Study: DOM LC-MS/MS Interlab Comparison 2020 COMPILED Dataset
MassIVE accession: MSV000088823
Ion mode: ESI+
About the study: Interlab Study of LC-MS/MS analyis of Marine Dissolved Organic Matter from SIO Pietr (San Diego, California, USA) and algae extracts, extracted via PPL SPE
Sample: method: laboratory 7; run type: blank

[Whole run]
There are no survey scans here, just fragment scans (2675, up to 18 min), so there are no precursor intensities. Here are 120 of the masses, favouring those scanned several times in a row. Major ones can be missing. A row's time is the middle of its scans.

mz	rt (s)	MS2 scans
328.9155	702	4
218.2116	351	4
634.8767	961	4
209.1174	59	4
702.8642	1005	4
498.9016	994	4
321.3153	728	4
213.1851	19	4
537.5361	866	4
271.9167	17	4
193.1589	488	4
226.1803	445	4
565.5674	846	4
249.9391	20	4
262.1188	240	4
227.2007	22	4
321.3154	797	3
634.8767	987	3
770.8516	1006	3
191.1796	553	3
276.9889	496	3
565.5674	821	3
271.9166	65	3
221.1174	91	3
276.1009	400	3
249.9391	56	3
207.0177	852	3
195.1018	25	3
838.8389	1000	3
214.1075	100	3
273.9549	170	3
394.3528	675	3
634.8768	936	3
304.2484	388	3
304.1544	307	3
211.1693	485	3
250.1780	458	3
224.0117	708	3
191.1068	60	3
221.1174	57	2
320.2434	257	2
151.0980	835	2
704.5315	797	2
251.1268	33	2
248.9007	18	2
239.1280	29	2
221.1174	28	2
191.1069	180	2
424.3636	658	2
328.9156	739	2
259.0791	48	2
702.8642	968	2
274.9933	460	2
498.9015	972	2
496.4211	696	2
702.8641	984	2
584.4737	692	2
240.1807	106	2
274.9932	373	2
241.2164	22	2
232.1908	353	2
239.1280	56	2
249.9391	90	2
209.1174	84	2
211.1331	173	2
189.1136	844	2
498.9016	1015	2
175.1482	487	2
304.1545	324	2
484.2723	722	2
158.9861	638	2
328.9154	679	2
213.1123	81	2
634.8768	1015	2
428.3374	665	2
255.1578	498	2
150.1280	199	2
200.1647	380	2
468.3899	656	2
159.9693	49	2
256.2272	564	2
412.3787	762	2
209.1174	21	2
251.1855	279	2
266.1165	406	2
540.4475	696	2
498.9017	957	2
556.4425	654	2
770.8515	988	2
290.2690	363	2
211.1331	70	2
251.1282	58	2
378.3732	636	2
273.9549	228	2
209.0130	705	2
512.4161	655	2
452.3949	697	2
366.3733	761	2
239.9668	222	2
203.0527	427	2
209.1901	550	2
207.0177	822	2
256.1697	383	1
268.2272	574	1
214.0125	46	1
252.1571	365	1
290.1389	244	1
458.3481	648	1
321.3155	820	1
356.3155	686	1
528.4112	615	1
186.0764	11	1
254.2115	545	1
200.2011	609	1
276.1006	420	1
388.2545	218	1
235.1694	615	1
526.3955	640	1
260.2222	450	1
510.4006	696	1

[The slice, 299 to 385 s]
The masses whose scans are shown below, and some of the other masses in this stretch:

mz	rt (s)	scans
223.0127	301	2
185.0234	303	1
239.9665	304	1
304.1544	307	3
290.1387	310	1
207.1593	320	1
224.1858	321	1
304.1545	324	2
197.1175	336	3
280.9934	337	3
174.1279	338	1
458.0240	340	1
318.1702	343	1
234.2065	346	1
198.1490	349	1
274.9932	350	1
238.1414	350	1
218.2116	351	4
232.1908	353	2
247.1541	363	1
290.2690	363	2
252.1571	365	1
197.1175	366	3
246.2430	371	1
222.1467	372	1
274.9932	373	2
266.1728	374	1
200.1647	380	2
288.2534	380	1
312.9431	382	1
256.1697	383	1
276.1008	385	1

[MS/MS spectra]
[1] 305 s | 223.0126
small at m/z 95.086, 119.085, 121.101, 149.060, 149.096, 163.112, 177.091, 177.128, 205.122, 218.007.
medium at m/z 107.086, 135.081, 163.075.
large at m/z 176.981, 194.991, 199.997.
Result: Not annotated.

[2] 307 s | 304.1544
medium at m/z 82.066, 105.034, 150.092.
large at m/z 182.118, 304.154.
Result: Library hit: Cocaine; C17H21NO4; [M+H]+; C1CC2C(C(=O)OC)C(OC(=O)c3ccccc3)CC1N2C.

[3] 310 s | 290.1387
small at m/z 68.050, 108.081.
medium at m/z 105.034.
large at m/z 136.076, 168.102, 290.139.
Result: C16H19NO4, seen as [M+H]+. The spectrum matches Norcocaine, COC(=O)C1C2CCC(CC1OC(=O)c1ccccc1)N2 (MSI level 2).

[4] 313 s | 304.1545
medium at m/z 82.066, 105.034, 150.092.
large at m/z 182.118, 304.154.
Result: [M+H]+ of Cocaine (C17H21NO4); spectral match. COC(=O)C1C(OC(=O)c2ccccc2)CC2CCC1N2C

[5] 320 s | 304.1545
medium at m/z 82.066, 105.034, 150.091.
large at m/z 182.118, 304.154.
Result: C17H21NO4, seen as [M+H]+. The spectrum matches Cocaine, N1(C)C2CCC1C(C(=O)OC)C(OC(=O)c1ccccc1)C2 (MSI level 2).

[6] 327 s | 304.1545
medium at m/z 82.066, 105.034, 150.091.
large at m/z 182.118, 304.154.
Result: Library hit: Cocaine; C17H21NO4; [M+H]+; COC(=O)C1C(OC(=O)c2ccccc2)CC2CCC1N2C.

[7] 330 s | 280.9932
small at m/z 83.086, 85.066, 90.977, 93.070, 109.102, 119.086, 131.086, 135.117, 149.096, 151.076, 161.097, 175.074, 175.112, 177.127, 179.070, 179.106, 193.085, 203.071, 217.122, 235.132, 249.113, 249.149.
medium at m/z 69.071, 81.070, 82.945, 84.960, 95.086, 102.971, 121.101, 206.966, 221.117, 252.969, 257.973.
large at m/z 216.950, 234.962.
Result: Reads as inorganic or metal-containing ion.

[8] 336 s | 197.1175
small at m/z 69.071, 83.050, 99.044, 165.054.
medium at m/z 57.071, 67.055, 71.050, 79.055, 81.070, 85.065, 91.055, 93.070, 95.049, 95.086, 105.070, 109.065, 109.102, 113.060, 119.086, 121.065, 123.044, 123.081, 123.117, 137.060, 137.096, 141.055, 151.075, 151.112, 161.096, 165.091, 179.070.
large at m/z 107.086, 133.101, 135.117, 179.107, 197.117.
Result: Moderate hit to Loliolide, CC1(C)CC(O)CC2(C)OC(=O)C=C12; C11H16O3 as [M+H]+. The formula is firmer than the structure.

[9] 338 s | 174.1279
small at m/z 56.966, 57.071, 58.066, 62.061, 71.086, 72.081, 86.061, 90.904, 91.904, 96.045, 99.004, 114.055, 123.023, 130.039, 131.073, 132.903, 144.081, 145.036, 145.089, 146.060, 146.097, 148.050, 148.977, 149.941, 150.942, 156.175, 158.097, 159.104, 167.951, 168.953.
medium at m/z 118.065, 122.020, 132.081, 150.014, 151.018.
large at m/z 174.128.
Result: C12H16N+; most likely C12H15N as [M+H]+. No structure assigned.

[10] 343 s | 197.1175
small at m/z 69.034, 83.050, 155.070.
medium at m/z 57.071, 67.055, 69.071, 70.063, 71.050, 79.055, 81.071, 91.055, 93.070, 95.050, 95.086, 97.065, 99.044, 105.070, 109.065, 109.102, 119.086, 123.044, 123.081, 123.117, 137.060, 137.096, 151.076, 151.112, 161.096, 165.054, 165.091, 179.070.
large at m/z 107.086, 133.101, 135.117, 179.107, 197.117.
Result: Tentative: Loliolide (C11H16O3, [M+H]+), C1C(O)CC2(C)OC(=O)C=C2C1(C)C, or a close isomer.

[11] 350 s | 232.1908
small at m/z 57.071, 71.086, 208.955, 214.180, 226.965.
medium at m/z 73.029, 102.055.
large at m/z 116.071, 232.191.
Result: C12H26NO3+; most likely C12H25NO3 as [M+H]+. No structure assigned.

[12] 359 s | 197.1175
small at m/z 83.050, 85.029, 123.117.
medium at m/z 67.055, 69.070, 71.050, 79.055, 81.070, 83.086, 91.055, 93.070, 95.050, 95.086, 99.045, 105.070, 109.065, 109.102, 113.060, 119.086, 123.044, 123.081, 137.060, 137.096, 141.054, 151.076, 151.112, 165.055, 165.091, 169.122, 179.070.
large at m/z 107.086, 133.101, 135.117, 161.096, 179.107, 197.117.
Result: Formula C11H16O3, ion [M+H]+. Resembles Loliolide (CC1(C)CC(O)CC2(C)OC(=O)C=C12) but not peak for peak; possibly an isomer.

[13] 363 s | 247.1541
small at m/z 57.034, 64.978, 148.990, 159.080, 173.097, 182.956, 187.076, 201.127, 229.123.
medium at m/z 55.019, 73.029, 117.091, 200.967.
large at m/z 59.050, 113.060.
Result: C12H23O5+; most likely C12H22O5 as [M+H]+. No structure assigned.

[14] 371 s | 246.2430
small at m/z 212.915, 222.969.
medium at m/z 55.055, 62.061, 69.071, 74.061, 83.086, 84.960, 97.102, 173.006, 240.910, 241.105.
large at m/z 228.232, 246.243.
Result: C14H32NO2+; most likely C14H31NO2 as [M+H]+. No structure assigned.

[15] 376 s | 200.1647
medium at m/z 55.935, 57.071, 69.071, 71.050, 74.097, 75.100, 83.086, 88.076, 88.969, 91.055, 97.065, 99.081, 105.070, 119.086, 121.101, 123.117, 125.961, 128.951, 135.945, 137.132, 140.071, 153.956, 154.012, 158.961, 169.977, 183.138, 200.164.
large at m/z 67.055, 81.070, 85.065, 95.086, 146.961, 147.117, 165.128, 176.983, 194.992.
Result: Composition C11H22NO2+; not identified further.
Possible structures for C11H21NO2 [M+H]+ (probability): 0.14 10-oxoundecanamide, CC(=O)CCCCCCCCC(N)=O; 0.08 11-oxoundecanamide, NC(=O)CCCCCCCCCC=O; 0.78 none of these

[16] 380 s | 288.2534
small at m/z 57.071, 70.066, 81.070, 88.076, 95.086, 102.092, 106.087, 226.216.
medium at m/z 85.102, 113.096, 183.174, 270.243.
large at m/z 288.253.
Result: Composition C16H34NO3+; not identified further.

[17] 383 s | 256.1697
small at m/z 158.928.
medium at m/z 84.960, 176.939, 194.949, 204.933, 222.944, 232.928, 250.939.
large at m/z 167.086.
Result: Composition C17H22NO+; not identified further.

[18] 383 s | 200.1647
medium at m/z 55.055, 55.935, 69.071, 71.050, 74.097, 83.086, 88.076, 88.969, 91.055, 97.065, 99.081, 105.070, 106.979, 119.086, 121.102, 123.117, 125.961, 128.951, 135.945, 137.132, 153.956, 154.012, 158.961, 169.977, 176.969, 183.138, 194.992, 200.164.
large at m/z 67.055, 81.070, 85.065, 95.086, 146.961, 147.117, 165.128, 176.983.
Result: Composition C11H22NO2+; not identified further.
Possible structures for C11H21NO2 [M+H]+ (probability): 0.14 10-oxoundecanamide, CC(=O)CCCCCCCCC(N)=O; 0.08 11-oxoundecanamide, NC(=O)CCCCCCCCCC=O; 0.78 none of these

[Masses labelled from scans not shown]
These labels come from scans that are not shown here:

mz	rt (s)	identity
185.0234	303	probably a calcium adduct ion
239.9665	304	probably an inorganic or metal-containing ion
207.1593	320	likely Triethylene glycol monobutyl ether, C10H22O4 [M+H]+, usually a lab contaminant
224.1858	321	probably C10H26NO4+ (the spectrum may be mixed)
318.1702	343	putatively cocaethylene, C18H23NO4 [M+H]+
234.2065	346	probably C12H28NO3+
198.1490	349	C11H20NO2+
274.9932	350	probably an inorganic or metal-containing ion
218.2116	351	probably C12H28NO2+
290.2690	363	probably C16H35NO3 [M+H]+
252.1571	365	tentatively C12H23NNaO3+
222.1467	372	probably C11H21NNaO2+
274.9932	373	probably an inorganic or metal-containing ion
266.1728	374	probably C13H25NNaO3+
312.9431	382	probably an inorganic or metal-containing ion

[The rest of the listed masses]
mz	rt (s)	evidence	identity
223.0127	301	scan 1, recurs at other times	unknown (perhaps background, or a peak's tail)
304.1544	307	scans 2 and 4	putatively Cocaine, C17H21NO4 [M+H]+
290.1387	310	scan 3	putatively Norcocaine, C16H19NO4 [M+H]+
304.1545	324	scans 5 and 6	putatively Cocaine, C17H21NO4 [M+H]+
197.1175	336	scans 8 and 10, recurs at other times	tentatively Loliolide or an isomer, C11H16O3 [M+H]+ (perhaps background, or a peak's tail)
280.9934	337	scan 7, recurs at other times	probably an inorganic or metal-containing ion (perhaps background, or a peak's tail)
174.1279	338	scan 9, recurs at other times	probably C12H15N [M+H]+ (perhaps background, or a peak's tail)
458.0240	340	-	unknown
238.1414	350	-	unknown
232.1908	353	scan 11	probably C12H25NO3 [M+H]+
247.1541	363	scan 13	probably C12H22O5 [M+H]+
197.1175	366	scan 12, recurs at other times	tentatively Loliolide or an isomer, C11H16O3 [M+H]+ (perhaps background, or a peak's tail)
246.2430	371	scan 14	probably C14H31NO2 [M+H]+
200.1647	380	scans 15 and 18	C11H22NO2+
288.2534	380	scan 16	C16H34NO3+
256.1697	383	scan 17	C17H22NO+
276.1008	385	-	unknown